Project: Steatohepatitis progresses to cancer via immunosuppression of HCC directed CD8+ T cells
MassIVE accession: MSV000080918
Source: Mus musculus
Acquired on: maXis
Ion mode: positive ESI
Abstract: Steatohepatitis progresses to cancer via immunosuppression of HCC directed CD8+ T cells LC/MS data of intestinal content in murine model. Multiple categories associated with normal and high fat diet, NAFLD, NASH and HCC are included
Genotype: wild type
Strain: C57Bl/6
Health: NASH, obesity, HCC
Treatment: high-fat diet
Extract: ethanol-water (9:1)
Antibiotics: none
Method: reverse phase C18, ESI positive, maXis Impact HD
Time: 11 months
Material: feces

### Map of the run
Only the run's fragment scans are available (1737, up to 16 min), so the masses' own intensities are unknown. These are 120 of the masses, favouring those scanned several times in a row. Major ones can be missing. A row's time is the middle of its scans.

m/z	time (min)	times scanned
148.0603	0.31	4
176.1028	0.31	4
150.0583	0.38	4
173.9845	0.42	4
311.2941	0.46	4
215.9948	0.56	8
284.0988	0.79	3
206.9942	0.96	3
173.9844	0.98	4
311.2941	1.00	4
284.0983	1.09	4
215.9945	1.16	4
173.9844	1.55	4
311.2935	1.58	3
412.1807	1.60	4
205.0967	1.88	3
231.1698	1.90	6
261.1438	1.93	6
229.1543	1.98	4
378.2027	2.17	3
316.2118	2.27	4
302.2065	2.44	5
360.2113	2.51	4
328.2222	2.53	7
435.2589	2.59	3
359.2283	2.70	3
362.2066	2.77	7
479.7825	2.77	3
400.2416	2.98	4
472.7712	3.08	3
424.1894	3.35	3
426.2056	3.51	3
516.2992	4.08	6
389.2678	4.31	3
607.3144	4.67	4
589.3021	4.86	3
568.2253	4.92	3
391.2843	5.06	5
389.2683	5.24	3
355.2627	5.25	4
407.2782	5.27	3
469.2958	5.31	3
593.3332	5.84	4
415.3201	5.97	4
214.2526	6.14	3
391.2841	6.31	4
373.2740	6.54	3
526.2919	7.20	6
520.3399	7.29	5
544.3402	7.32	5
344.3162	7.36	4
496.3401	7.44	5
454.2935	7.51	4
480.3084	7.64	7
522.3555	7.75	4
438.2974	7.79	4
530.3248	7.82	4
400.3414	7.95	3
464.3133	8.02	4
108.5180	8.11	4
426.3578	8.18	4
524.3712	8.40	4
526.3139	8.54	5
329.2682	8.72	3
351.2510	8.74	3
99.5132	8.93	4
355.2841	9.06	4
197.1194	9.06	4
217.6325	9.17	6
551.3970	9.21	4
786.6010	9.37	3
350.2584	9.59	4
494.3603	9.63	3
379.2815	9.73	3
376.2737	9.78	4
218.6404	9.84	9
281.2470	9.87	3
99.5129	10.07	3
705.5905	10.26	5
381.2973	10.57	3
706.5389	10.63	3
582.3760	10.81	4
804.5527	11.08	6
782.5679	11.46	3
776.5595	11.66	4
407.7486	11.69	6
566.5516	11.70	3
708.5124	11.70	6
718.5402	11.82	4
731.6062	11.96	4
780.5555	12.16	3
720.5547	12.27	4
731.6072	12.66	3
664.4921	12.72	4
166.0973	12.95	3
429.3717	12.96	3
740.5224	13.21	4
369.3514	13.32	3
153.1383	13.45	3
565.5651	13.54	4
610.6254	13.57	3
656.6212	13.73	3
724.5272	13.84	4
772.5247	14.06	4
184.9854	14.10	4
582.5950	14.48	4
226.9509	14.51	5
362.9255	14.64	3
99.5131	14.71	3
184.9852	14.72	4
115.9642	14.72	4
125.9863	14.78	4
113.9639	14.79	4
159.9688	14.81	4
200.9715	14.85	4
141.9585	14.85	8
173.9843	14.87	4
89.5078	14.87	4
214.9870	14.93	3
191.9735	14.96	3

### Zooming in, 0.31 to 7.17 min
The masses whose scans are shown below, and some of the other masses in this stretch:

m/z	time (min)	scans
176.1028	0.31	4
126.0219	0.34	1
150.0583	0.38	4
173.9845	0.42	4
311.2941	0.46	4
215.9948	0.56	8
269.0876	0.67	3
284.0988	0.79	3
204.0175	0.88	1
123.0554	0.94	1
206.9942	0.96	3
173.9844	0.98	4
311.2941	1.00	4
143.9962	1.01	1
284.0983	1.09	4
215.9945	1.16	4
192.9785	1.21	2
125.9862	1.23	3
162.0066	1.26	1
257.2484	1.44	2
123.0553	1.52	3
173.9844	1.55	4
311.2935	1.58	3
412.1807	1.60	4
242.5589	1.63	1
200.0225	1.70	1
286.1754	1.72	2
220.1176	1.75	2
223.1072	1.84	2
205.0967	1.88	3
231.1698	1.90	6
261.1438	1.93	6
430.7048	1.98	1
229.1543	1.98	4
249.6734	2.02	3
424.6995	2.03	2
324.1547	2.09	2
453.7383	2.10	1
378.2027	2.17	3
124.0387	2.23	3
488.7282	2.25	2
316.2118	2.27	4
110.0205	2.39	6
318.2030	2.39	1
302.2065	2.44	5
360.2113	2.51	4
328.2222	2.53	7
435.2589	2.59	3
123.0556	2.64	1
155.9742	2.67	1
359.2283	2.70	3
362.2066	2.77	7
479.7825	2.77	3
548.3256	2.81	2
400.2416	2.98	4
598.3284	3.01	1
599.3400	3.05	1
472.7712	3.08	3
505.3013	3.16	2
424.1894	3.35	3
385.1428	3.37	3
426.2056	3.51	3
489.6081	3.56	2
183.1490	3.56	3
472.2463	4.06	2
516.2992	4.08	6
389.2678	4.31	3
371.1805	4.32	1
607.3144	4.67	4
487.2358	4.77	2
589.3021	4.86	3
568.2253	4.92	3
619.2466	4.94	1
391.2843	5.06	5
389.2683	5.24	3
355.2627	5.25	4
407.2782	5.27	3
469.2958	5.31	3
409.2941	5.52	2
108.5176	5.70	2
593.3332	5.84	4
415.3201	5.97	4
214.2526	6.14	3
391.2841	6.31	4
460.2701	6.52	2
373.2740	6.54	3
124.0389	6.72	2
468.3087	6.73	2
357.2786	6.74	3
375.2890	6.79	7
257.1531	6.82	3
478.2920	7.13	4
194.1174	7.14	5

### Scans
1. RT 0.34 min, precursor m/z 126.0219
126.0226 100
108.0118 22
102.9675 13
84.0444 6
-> Neutral losses: H2O to 108.0118. [M+H]+ of C2H7NO3S, probably Taurine, NCCS(=O)(=O)O. Likely class: Organic sulfonic acids and derivatives.
Possible structures for C2H7NO3S [M+H]+ (probability): Taurine, NCCS(=O)(=O)O (0.71) | dimethylsulfamic acid, CN(C)S(=O)(=O)O (0.04) | 2-amino-2-hydroxyethanesulfinic acid, NC(O)CS(=O)O (0.03) | not listed (0.22)

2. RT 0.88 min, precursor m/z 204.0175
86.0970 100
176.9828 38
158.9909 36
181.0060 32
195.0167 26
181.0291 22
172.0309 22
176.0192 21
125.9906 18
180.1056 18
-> No formula scored well. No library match.

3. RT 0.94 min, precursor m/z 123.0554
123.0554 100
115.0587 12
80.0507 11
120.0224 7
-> Neutral losses: HNCO to 80.0507. Tentative composition C6H7N2O+.

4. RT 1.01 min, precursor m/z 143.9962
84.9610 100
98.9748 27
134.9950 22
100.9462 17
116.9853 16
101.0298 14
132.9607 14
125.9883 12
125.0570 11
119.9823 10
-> Reads as inorganic or metal-containing ion.

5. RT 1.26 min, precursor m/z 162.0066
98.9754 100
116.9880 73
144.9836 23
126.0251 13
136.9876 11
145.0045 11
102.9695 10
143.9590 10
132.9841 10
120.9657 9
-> Reads as inorganic or metal-containing ion.

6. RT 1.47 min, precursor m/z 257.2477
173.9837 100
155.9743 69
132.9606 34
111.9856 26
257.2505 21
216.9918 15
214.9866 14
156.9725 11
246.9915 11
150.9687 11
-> Tentative composition C16H33O2+. Possibly formed in the source. Much of the strong signal is not assigned to this ion.

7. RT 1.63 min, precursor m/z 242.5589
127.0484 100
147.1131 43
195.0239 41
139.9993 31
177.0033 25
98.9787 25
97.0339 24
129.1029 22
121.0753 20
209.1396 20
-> No formula scored well. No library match.

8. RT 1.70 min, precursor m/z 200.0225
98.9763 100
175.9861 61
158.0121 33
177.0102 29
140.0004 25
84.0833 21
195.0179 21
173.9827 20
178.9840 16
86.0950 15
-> Neutral losses: C2H2O to 158.0121, C2H4O2 to 140.0004. No formula scored well. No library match.

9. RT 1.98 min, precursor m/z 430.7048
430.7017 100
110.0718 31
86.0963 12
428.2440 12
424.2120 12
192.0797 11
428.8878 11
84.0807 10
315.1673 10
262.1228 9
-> Low-mass fragments fit 86.0963 C5H12N+, 84.0807 C5H10N+. No formula scored well. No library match.

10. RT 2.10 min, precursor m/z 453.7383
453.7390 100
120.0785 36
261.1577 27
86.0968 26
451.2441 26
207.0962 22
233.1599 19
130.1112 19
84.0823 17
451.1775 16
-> Low-mass fragments fit 86.0968 C5H12N+. No formula scored well. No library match.

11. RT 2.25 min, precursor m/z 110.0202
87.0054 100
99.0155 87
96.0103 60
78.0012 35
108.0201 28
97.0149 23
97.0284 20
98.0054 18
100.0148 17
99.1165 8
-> No formula scored well. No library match.

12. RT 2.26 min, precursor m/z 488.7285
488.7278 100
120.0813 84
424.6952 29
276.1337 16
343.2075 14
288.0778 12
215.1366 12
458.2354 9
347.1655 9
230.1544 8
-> Low-mass fragments fit 120.0813 C8H10N+. No formula scored well. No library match.

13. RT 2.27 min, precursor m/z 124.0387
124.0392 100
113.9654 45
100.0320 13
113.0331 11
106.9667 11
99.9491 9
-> Tentative composition C6H6NO2+. A better scan would help confirm this.

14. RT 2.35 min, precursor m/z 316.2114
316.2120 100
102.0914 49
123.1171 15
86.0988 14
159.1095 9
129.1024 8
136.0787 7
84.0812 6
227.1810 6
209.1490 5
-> The ion is C16H30NO5+. A better scan would help confirm this.

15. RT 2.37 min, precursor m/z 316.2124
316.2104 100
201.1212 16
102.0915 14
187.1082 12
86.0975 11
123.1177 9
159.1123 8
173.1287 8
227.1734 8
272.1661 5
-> Tentative composition C16H30NO5+. A better scan would help confirm this.

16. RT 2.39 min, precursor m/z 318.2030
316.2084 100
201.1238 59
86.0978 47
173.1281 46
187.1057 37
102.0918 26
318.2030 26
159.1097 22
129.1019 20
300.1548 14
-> Tentative composition C14H28N3O5+. A better scan would help confirm this.

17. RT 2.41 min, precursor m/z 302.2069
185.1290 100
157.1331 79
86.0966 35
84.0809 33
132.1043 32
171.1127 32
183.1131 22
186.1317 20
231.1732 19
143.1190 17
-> Tentative composition C14H28N3O4+.
Possible structures for C14H27N3O4 [M+H]+ (probability): Ala-Leu-Val, CC(C)CC(NC(=O)C(C)N)C(=O)NC(C(=O)O)C(C)C (0.05) | Ala-Val-Leu, CC(C)CC(NC(=O)C(NC(=O)C(C)N)C(C)C)C(=O)O (0.04) | Ala-Val-Ile, CCC(C)C(NC(=O)C(NC(=O)C(C)N)C(C)C)C(=O)O (0.03) | not listed (0.88)

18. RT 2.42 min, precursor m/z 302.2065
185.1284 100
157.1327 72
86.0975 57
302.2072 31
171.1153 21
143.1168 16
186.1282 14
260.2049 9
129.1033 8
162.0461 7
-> Likely formula C14H27N3O4 ([M+H]+, ion C14H28N3O4+). A better scan would help confirm this.
Possible structures for C14H27N3O4 [M+H]+ (probability): CC(C)CC(N)C(=O)NCC(=O)NC(CC(C)C)C(=O)O (0.05) | Gly-Leu-Leu, CC(C)CC(NC(=O)C(CC(C)C)NC(=O)CN)C(=O)O (0.04) | Gly-Leu-Ile, CCC(C)C(NC(=O)C(CC(C)C)NC(=O)CN)C(=O)O (0.04) | Gly-Ile-Leu, CCC(C)C(NC(=O)CN)C(=O)NC(CC(C)C)C(=O)O (0.03) | not listed (0.84)

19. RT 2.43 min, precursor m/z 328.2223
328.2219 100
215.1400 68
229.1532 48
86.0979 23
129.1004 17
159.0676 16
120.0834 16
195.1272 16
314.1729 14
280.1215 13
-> The ion is C16H30N3O4+. A better scan would help confirm this.

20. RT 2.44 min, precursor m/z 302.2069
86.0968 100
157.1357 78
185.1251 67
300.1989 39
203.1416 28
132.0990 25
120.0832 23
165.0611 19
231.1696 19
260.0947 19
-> Tentative composition C14H28N3O4+. A better scan would help confirm this. Much of the strong signal is not assigned to this ion.

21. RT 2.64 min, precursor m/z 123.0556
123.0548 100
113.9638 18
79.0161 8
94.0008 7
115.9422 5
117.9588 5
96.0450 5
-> Neutral losses: HCN to 96.0450. Tentative composition C6H7N2O+. A better scan would help confirm this.

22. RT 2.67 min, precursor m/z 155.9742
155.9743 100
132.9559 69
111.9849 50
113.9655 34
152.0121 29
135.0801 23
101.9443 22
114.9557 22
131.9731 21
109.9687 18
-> Reads as inorganic or metal-containing ion.

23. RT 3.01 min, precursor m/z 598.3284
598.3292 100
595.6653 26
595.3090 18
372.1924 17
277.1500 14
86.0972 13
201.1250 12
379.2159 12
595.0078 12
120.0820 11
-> Tentative composition C28H45N7NaO6+. Another ion of the same compound would help confirm this.

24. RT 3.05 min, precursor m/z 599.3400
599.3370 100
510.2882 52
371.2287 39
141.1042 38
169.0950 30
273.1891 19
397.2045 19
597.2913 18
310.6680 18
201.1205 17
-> The ion is C27H47N6O9+. A better scan would help confirm this.

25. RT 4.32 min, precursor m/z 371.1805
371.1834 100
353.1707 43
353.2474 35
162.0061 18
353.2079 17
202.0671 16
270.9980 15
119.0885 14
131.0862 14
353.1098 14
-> Neutral losses: H2O to 353.1707. Tentative composition C20H28NaO5+. A better scan would help confirm this.

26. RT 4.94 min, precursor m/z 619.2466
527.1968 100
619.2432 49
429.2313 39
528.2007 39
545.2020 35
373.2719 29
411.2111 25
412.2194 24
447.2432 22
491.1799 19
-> Ranked ion formulas (unconfirmed): C28H40N2NaO12+ 0.14. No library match.

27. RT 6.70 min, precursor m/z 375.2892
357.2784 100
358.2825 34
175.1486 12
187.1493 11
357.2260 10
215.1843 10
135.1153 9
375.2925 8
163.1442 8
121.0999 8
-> Neutral losses: H2O to 357.2784. Likely formula C24H38O3 ([M+H]+, ion C24H39O3+). Likely class: Steroids and steroid derivatives.

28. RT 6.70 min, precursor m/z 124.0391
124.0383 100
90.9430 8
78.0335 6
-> Neutral losses: CH2O2 to 78.0335. The ion is C6H6NO2+.

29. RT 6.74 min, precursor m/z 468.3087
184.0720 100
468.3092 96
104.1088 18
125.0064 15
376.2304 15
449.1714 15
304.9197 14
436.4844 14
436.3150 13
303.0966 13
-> Tentative composition C22H47NO7P+.

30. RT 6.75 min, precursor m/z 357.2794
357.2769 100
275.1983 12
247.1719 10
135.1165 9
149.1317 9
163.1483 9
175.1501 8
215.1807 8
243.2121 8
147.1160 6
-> Tentative composition C24H37O2+.

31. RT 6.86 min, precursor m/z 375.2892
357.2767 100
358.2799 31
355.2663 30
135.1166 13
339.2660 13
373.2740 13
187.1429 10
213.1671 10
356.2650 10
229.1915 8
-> Likely formula C24H38O3 ([M+H]+, ion C24H39O3+).

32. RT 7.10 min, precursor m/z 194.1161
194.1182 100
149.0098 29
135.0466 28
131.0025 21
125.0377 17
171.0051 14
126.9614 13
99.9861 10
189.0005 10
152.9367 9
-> Tentative composition C11H16NO2+. A better scan would help confirm this. Much of the strong signal is not assigned to this ion.

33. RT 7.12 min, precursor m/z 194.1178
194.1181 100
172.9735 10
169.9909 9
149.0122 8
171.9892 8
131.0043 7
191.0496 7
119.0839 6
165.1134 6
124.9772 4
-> Tentative composition C11H16NO2+. A better scan would help confirm this.

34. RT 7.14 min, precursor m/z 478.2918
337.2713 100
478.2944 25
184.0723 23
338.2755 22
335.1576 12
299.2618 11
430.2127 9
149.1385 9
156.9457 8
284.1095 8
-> Tentative composition C23H45NO7P+.

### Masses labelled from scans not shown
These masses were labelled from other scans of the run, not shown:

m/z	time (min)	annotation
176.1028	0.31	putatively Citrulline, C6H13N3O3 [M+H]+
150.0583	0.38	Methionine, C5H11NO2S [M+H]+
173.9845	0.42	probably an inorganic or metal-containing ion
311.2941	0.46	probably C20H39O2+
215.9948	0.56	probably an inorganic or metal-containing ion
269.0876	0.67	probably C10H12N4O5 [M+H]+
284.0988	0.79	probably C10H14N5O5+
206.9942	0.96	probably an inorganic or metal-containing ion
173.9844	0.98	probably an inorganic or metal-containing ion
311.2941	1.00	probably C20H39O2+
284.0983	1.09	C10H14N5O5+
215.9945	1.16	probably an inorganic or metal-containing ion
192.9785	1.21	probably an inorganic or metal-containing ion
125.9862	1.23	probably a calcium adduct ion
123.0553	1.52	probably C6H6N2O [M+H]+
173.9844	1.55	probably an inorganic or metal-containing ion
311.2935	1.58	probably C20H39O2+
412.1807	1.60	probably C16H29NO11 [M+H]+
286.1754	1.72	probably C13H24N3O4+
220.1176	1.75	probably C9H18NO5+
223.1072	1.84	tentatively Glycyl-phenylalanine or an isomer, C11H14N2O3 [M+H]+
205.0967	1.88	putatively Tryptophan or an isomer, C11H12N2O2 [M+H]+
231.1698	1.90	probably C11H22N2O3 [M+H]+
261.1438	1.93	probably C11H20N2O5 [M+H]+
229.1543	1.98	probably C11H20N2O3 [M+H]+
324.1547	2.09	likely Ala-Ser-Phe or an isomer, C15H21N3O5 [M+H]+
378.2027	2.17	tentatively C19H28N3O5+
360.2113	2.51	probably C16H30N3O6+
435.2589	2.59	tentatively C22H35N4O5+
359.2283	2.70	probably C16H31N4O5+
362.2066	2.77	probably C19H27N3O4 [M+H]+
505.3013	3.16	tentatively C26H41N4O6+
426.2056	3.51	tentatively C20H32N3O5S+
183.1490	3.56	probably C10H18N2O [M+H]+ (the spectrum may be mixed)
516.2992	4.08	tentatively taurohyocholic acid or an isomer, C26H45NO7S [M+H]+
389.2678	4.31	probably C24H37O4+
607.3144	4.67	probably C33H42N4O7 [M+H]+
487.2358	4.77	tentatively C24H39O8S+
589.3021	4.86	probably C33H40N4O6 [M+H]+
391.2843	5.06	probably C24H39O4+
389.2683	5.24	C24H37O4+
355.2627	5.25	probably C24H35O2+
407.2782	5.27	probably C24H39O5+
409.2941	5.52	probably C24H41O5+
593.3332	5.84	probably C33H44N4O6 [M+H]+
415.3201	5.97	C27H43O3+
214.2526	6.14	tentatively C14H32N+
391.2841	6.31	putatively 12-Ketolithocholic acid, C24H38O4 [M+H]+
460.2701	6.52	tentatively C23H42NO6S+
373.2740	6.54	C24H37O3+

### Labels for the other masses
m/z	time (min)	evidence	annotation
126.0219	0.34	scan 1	likely Taurine, C2H7NO3S [M+H]+
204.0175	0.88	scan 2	unassigned
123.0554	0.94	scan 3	tentatively C6H7N2O+
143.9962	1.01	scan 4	probably an inorganic or metal-containing ion
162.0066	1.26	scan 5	probably an inorganic or metal-containing ion
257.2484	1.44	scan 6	tentatively C16H33O2+ (the spectrum may be mixed)
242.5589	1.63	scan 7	unassigned
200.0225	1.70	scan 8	unassigned
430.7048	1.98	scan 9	unassigned
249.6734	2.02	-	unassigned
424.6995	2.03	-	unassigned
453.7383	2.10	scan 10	unassigned
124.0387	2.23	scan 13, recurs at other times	tentatively C6H6NO2+ (perhaps background, or a peak's tail)
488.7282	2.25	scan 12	unassigned
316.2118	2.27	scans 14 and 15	probably C16H30NO5+
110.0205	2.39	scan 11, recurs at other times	unassigned (perhaps background, or a peak's tail)
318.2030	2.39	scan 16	tentatively C14H28N3O5+
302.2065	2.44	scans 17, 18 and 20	probably C14H27N3O4 [M+H]+
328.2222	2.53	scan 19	probably C16H30N3O4+
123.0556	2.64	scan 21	tentatively C6H7N2O+
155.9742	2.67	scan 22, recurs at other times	probably an inorganic or metal-containing ion (perhaps background, or a peak's tail)
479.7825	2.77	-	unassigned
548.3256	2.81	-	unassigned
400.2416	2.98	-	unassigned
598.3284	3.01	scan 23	tentatively C28H45N7NaO6+
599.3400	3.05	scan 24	probably C27H47N6O9+
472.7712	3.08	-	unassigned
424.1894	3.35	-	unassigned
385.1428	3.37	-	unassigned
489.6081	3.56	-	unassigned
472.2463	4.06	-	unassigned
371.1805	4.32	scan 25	tentatively C20H28NaO5+
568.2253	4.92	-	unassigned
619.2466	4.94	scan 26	unassigned
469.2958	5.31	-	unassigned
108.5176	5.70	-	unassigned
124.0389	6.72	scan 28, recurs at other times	probably C6H6NO2+ (perhaps background, or a peak's tail)
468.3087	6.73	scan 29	tentatively C22H47NO7P+
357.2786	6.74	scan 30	tentatively C24H37O2+
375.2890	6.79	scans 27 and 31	probably C24H38O3 [M+H]+
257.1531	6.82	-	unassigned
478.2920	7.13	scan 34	tentatively C23H45NO7P+
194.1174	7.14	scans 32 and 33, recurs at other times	tentatively C11H16NO2+ (the spectrum may be mixed) (perhaps background, or a peak's tail)